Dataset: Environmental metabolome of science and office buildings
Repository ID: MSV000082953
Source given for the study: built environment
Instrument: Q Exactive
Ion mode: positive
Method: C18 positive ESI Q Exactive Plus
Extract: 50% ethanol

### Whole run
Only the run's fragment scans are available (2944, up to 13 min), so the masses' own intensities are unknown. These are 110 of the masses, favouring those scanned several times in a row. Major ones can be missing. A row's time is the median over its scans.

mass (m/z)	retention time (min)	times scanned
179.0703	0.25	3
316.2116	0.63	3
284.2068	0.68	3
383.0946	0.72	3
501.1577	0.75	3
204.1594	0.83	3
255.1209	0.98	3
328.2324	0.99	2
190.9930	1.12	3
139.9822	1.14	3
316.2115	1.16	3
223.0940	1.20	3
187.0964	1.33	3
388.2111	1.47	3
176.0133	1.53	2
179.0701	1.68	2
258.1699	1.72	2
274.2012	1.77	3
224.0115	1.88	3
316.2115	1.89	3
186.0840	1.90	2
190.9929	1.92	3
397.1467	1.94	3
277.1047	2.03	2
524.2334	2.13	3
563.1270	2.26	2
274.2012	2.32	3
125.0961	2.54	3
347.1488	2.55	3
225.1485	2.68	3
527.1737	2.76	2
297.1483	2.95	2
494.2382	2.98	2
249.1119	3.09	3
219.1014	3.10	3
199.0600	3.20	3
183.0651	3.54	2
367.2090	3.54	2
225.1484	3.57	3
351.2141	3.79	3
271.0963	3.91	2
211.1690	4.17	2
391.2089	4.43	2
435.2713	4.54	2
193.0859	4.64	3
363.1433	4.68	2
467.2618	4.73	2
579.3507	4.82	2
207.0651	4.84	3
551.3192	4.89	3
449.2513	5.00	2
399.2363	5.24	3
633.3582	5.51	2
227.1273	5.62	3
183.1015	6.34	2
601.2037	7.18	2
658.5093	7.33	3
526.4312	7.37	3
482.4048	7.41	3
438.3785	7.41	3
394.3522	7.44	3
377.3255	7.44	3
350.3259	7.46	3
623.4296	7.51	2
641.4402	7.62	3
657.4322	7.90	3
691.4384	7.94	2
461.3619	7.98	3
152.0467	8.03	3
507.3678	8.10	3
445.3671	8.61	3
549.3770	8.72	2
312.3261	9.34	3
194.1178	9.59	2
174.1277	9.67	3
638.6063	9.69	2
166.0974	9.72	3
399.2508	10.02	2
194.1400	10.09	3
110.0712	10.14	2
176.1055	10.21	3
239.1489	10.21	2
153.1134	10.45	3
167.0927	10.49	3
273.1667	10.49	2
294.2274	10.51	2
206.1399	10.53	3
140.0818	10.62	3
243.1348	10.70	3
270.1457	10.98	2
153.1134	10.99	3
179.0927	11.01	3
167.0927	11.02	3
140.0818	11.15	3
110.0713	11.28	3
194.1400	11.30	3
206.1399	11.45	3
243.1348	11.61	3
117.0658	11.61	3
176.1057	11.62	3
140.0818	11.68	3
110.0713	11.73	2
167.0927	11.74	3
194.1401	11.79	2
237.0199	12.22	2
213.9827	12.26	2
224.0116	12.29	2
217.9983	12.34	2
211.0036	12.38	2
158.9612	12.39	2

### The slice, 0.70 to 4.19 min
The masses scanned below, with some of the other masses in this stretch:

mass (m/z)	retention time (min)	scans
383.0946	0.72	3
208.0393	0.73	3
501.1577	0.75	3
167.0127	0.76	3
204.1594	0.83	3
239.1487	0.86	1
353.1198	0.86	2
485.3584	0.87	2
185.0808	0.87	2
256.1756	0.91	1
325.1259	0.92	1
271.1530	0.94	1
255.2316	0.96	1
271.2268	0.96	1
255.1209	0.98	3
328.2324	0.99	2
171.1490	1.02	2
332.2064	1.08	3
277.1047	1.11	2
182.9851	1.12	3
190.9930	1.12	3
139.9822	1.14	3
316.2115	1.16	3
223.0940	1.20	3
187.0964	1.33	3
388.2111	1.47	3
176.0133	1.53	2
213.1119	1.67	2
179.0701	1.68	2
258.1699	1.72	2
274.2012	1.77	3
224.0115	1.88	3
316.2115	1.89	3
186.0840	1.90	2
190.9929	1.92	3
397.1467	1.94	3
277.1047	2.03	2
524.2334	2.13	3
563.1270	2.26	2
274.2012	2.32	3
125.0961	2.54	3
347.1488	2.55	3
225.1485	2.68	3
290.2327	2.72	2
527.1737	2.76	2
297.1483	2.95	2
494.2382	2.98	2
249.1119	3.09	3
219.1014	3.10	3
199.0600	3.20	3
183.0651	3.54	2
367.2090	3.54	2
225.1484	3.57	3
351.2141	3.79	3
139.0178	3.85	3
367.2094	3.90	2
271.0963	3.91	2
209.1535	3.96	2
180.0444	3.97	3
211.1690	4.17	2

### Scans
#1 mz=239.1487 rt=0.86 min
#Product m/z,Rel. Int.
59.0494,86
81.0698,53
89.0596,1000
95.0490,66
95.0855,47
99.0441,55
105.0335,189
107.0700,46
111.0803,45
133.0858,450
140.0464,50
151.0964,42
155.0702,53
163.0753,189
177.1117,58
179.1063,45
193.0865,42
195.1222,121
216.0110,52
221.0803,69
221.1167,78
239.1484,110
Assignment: Likely pentaethylene glycol, OCCOCCOCCOCCOCCO or a close isomer (C10H22O6, [M+H]+). Estimated probability 0.70. Class: Organooxygen compounds.
Peak formulas, by exact mass:
- m/z 239.1484 precursor
- m/z 195.1222 C8H19O5+
- m/z 177.1117 C8H17O4+
- m/z 155.0702 C8H11O3+
- m/z 151.0964 C6H15O4+
- m/z 133.0858 C6H13O3+
- m/z 111.0803 C7H11O+
- m/z 107.0700 C4H11O3+
- m/z 105.0335 C7H5O+
- m/z 99.0441 C5H7O2+
- m/z 95.0855 C7H11+
- m/z 95.0490 C6H7O+
- m/z 89.0596 C4H9O2+
- m/z 81.0698 C6H9+
- m/z 59.0494 C3H7O+
Possible structures for C10H22O6 [M+H]+ (probability):
- pentaethylene glycol, OCCOCCOCCOCCOCCO, p=39%
- none of these, p=61%

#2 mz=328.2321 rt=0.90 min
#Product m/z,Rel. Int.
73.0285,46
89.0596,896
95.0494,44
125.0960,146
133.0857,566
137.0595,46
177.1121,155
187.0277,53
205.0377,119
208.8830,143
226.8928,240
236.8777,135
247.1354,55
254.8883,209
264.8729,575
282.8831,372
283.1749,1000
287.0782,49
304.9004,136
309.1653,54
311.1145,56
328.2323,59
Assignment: Ion formula probably C14H34NO7+. Estimated probability 0.71.
Peak formulas, by exact mass:
- m/z 328.2323 precursor
- m/z 283.1749 C12H27O7+
- m/z 177.1121 C8H17O4+
- m/z 137.0595 C8H9O2+
- m/z 133.0857 C6H13O3+
- m/z 95.0494 C6H7O+
- m/z 89.0596 C4H9O2+
- m/z 73.0285 C3H5O2+
Possible structures for C14H30O7 [M+NH4]+ (probability):
- CCOCCOCCOCCOCCOCCOCCO, p=28%
- CCC(O)COCCOCCOCCOCCOCCO, p=7%
- none of these, p=65%

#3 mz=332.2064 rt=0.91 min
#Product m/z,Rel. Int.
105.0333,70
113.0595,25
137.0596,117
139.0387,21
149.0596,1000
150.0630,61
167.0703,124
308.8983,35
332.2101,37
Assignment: Ion C16H30NO6+, likely [M+NH4]+ of C16H26O6; structure open. A better scan would help confirm this. Estimated probability 0.72.
Peak formulas, by exact mass:
- m/z 332.2101 precursor
- m/z 167.0703 C9H11O3+
- m/z 149.0596 C9H9O2+
- m/z 137.0596 C8H9O2+
- m/z 105.0333 C7H5O+

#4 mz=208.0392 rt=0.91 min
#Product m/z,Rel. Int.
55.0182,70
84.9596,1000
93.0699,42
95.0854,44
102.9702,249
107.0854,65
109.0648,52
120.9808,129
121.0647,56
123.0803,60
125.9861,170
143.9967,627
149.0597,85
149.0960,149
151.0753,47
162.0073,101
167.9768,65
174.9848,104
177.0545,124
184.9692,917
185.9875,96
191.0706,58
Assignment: Small ions: 55.0182 C3H3O+.

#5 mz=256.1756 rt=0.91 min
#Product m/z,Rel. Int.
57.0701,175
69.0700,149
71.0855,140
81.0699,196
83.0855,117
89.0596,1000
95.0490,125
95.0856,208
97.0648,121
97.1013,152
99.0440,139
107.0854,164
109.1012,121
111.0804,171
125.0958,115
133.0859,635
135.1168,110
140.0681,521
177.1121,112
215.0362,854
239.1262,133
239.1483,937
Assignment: Elutes with scan 1, and together they fit one molecule, C10H22O6, as [M+H]+ there and [M+NH4]+ here. Likely pentaethylene glycol, OCCOCCOCCOCCOCCO or a close isomer (C10H22O6, [M+NH4]+). Estimated probability 0.77.
Peak formulas, by exact mass:
- m/z 239.1483 C10H23O6+
- m/z 177.1121 C8H17O4+
- m/z 133.0859 C6H13O3+
- m/z 111.0804 C7H11O+
- m/z 109.1012 C8H13+
- m/z 107.0854 C8H11+
- m/z 99.0440 C5H7O2+
- m/z 97.1013 C7H13+
- m/z 97.0648 C6H9O+
- m/z 95.0856 C7H11+
- m/z 95.0490 C6H7O+
- m/z 89.0596 C4H9O2+
- m/z 83.0855 C6H11+
- m/z 81.0699 C6H9+
- m/z 71.0855 C5H11+
- m/z 69.0700 C5H9+
- m/z 57.0701 C4H9+
Possible structures for C10H22O6 [M+NH4]+ (probability):
- pentaethylene glycol, OCCOCCOCCOCCOCCO, p=34%
- none of these, p=66%

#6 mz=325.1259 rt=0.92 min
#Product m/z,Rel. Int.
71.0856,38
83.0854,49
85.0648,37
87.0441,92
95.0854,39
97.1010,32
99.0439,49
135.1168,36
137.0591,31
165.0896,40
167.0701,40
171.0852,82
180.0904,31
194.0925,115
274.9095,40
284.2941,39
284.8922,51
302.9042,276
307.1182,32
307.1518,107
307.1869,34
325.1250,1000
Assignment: Small ions: 135.1168 C10H15+, 99.0439 C5H7O2+, 97.1010 C7H13+, 95.0854 C7H11+, 87.0441 C4H7O2+, 85.0648 C5H9O+, 83.0854 C6H11+, 71.0856 C5H11+.

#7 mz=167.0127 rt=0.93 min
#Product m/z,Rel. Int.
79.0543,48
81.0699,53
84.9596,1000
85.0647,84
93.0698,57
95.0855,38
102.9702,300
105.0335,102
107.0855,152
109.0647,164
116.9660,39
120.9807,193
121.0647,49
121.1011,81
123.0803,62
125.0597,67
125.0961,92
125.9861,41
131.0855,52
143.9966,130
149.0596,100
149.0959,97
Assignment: Probably not a sample metabolite as such: calcium adduct ion, CaC5H7N2O2+. Estimated probability 0.54.

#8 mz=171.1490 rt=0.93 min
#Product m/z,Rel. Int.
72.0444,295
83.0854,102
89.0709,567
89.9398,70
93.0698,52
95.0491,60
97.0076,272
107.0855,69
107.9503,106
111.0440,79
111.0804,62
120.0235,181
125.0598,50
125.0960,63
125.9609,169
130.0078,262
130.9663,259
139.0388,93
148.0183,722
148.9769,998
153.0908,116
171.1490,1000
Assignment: Ion formula probably C9H19N2O+. A better scan would help confirm this. Some main peaks are unassigned, so the spectrum may be mixed.

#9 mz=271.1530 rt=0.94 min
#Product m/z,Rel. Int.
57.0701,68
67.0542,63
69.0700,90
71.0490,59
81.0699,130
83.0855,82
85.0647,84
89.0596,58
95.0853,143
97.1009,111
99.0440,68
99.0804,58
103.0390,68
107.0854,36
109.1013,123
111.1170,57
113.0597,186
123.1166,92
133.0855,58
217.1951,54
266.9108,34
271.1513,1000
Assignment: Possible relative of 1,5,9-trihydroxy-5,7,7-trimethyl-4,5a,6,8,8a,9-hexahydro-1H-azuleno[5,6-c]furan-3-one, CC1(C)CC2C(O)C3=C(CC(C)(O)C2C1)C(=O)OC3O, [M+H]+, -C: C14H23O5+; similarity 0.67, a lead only. Ranked ion formulas (unconfirmed): C14H23O5+ 0.43. Precursor loses C6H10O5 to 109.1013. Small ions: 133.0855 C6H13O3+, 123.1166 C9H15+, 113.0597 C6H9O2+, 111.1170 C8H15+, 109.1013 C8H13+, 107.0854 C8H11+, 103.0390 C4H7O3+, 99.0804 C6H11O+, 99.0440 C5H7O2+, 97.1009 C7H13+, 95.0853 C7H11+, 89.0596 C4H9O2+, 85.0647 C5H9O+, 83.0855 C6H11+, 81.0699 C6H9+, 71.0490 C4H7O+, 69.0700 C5H9+, 67.0542 C5H7+, 57.0701 C4H9+. Possible markers: 133.0855 (polyethylene glycol unit), 89.0596 (polyethylene glycol unit).

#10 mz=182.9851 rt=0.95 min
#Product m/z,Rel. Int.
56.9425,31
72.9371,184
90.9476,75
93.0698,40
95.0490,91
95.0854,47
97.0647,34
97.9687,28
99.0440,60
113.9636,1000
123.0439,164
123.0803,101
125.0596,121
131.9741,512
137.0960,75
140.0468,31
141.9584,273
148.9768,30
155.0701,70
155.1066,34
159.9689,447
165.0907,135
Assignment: Probably not a sample metabolite as such: iron adduct ion, FeC5H7N2O2+. A better scan would help confirm this. Estimated probability 0.92.

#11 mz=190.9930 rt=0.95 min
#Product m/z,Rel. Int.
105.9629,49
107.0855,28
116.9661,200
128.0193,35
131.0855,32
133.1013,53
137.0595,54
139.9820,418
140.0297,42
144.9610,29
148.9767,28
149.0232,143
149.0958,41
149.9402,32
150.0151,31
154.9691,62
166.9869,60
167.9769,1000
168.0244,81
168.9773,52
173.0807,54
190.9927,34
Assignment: Reads as inorganic or metal-containing ion. Estimated probability 0.80.

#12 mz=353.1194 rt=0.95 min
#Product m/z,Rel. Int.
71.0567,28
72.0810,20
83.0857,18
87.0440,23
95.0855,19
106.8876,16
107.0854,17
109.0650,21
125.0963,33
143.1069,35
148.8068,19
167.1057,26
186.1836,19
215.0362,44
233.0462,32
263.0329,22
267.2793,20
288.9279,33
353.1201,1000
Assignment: Ion formula probably C15H22NaO8+. A better scan would help confirm this.

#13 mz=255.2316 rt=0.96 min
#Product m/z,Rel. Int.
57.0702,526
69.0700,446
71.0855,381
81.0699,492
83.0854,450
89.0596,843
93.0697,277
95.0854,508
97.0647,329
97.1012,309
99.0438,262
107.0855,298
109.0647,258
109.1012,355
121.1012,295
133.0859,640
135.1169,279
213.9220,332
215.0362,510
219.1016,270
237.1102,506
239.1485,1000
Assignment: Composition C16H31O2+; not identified further. Estimated probability 1.00.
Peak formulas, by exact mass:
- m/z 135.1169 C10H15+
- m/z 109.1012 C8H13+
- m/z 109.0647 C7H9O+
- m/z 107.0855 C8H11+
- m/z 99.0438 C5H7O2+
- m/z 97.1012 C7H13+
- m/z 97.0647 C6H9O+
- m/z 95.0854 C7H11+
- m/z 93.0697 C7H9+
- m/z 83.0854 C6H11+
- m/z 81.0699 C6H9+
- m/z 71.0855 C5H11+
- m/z 69.0700 C5H9+
- m/z 57.0702 C4H9+

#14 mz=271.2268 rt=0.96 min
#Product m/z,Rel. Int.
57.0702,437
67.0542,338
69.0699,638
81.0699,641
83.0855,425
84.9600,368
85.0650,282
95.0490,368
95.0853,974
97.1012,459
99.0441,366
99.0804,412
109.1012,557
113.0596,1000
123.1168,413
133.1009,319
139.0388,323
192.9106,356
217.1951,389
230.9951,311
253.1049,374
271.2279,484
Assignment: Ion formula probably C16H31O3+. Estimated probability 0.68.
Peak formulas, by exact mass:
- m/z 271.2279 precursor
- m/z 217.1951 C16H25+
- m/z 133.1009 C10H13+
- m/z 123.1168 C9H15+
- m/z 113.0596 C6H9O2+
- m/z 109.1012 C8H13+
- m/z 99.0804 C6H11O+
- m/z 99.0441 C5H7O2+
- m/z 97.1012 C7H13+
- m/z 95.0853 C7H11+
- m/z 95.0490 C6H7O+
- m/z 85.0650 C5H9O+
- m/z 83.0855 C6H11+
- m/z 81.0699 C6H9+
- m/z 69.0699 C5H9+
- m/z 67.0542 C5H7+
- m/z 57.0702 C4H9+

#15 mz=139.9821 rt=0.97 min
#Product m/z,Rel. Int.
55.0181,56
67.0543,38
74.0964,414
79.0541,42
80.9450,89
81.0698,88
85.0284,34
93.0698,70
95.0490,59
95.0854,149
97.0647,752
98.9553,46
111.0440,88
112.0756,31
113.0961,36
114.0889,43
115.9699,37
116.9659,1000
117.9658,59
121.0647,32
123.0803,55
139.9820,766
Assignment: No annotation.

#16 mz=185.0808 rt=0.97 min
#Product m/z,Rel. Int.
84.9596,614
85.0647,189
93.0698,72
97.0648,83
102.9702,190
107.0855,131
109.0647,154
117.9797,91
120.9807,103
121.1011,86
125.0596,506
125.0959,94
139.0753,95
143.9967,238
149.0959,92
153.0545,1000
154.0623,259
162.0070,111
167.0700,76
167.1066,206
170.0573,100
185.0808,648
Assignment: Ion C9H13O4+, likely [M+H]+ of C9H12O4; structure open. Estimated probability 0.80.
Peak formulas, by exact mass:
- m/z 185.0808 precursor
- m/z 170.0573 C8H10O4+•
- m/z 167.0700 C9H11O3+
- m/z 154.0623 C8H10O3+•
- m/z 153.0545 C8H9O3+
- m/z 139.0753 C8H11O2+
- m/z 125.0596 C7H9O2+
- m/z 109.0647 C7H9O+
- m/z 107.0855 C8H11+
- m/z 97.0648 C6H9O+
- m/z 93.0698 C7H9+
- m/z 85.0647 C5H9O+

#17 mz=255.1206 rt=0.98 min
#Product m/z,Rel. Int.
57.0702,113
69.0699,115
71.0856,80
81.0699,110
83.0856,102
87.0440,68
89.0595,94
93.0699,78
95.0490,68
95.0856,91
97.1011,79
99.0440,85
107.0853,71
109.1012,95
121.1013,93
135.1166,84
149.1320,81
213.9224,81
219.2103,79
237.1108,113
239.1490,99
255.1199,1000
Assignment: Ion C11H20NaO5+, likely [M+Na]+ of C11H20O5; structure open. A better scan would help confirm this. Estimated probability 0.73.
Peak formulas, by exact mass:
- m/z 255.1199 precursor
- m/z 135.1166 C10H15+
- m/z 109.1012 C8H13+
- m/z 107.0853 C8H11+
- m/z 99.0440 C5H7O2+
- m/z 97.1011 C7H13+
- m/z 95.0856 C7H11+
- m/z 95.0490 C6H7O+
- m/z 93.0699 C7H9+
- m/z 89.0595 C4H9O2+
- m/z 87.0440 C4H7O2+
- m/z 83.0856 C6H11+
- m/z 81.0699 C6H9+
- m/z 71.0856 C5H11+
- m/z 69.0699 C5H9+
- m/z 57.0702 C4H9+

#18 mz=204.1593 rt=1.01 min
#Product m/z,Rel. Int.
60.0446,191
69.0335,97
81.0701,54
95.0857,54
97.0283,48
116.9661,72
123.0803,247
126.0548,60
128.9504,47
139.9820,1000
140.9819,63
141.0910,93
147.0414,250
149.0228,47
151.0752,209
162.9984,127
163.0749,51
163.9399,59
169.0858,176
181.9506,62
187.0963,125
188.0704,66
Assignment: Ion formula probably C10H22NO3+. A better scan would help confirm this. Some main peaks are unassigned, so the spectrum may be mixed.

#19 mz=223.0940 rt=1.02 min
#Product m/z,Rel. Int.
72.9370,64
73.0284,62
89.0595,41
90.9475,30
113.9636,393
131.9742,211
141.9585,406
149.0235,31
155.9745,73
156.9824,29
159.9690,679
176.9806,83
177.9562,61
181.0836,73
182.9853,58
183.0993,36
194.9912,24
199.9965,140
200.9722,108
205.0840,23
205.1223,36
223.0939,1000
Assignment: Ion formula probably C10H16NaO4+. Another ion of the same compound would help confirm this. Some main peaks are unassigned, so the spectrum may be mixed.

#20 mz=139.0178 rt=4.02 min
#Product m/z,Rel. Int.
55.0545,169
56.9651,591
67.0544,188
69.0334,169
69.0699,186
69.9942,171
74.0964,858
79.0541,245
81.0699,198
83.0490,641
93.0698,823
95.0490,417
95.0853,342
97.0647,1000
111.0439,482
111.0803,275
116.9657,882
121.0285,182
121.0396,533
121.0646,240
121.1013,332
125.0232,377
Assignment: Small ions: 55.0545 C4H7+.

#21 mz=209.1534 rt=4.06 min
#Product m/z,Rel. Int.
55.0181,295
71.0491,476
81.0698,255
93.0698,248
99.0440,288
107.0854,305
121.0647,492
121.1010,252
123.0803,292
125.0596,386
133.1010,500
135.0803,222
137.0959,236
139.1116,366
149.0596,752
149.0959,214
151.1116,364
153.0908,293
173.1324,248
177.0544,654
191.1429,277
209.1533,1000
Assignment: Ion C13H21O2+, likely [M+H]+ of C13H20O2; structure open. Estimated probability 0.92.
Peak formulas, by exact mass:
- m/z 209.1533 precursor
- m/z 191.1429 C13H19O+
- m/z 173.1324 C13H17+
- m/z 153.0908 C9H13O2+
- m/z 151.1116 C10H15O+
- m/z 149.0959 C10H13O+
- m/z 139.1116 C9H15O+
- m/z 137.0959 C9H13O+
- m/z 135.0803 C9H11O+
- m/z 133.1010 C10H13+
- m/z 125.0596 C7H9O2+
- m/z 123.0803 C8H11O+
- m/z 121.0647 C8H9O+
- m/z 107.0854 C8H11+
- m/z 99.0440 C5H7O2+
- m/z 93.0698 C7H9+
- m/z 81.0698 C6H9+
- m/z 71.0491 C4H7O+
- m/z 55.0181 C3H3O+

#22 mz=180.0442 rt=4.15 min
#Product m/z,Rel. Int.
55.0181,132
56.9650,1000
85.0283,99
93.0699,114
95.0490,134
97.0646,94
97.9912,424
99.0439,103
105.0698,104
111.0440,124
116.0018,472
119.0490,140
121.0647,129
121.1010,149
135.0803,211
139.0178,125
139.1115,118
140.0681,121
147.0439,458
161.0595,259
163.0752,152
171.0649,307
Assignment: Small ions: 105.0698 C8H9+, 85.0283 C4H5O2+, 55.0181 C3H3O+.

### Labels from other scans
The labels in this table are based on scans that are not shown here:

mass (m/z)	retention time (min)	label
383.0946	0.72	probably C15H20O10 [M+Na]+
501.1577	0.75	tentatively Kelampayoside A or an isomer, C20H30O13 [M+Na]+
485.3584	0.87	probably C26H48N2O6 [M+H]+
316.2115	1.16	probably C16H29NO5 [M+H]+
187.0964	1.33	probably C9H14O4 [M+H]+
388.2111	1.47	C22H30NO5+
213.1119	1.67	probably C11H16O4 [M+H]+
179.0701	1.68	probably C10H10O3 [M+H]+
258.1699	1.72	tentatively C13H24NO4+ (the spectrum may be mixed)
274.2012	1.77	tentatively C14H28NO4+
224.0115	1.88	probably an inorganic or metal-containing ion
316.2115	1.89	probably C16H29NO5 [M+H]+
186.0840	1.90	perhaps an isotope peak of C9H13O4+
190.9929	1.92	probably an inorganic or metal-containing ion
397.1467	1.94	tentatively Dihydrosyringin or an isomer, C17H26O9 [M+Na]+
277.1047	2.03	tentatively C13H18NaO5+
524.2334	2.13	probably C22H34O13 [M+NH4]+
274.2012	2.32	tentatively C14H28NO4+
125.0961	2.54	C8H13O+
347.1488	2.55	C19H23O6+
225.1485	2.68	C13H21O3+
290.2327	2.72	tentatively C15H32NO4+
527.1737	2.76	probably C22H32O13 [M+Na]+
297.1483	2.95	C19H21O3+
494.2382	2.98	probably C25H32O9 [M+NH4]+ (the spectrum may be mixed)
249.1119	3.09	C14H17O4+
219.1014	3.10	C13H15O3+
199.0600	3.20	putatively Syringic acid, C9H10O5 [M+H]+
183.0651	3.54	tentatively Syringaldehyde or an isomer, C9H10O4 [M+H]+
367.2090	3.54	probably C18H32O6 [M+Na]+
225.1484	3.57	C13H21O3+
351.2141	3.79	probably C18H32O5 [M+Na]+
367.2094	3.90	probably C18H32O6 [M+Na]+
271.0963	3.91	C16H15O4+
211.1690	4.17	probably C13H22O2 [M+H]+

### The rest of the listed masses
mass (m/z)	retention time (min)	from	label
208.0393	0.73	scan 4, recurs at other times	not assigned (perhaps background, or a peak's tail)
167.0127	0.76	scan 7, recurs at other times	probably a calcium adduct ion (perhaps background, or a peak's tail)
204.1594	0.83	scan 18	tentatively C10H22NO3+ (the spectrum may be mixed)
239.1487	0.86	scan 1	likely pentaethylene glycol or an isomer, C10H22O6 [M+H]+, usually a lab contaminant
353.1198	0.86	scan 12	tentatively C15H22NaO8+
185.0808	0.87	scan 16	probably C9H12O4 [M+H]+
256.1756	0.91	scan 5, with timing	probably [M+NH4]+ of the molecule that gives 239.1487 (likely pentaethylene glycol or an isomer), usually a lab contaminant
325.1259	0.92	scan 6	not assigned
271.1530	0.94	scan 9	not assigned
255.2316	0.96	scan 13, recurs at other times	C16H31O2+ (perhaps background, or a peak's tail)
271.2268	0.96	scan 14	tentatively C16H31O3+
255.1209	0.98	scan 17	probably C11H20O5 [M+Na]+
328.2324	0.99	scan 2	tentatively C14H34NO7+
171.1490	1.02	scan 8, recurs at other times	tentatively C9H19N2O+ (the spectrum may be mixed) (perhaps background, or a peak's tail)
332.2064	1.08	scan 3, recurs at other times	probably C16H26O6 [M+NH4]+ (perhaps background, or a peak's tail)
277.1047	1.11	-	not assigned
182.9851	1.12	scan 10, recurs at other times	probably an iron adduct ion (perhaps background, or a peak's tail)
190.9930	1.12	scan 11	probably an inorganic or metal-containing ion
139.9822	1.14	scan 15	not assigned
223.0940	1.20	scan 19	tentatively C10H16NaO4+ (the spectrum may be mixed)
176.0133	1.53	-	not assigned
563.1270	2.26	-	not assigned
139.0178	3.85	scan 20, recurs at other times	not assigned (perhaps background, or a peak's tail)
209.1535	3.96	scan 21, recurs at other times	probably C13H20O2 [M+H]+ (perhaps background, or a peak's tail)
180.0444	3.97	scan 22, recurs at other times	not assigned (perhaps background, or a peak's tail)

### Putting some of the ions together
- At 0.86 min, 2 masses probably come from one molecule, likely pentaethylene glycol or an isomer (C10H22O6), usually a lab contaminant: 239.1487 [M+H]+ and 256.1756 [M+NH4]+.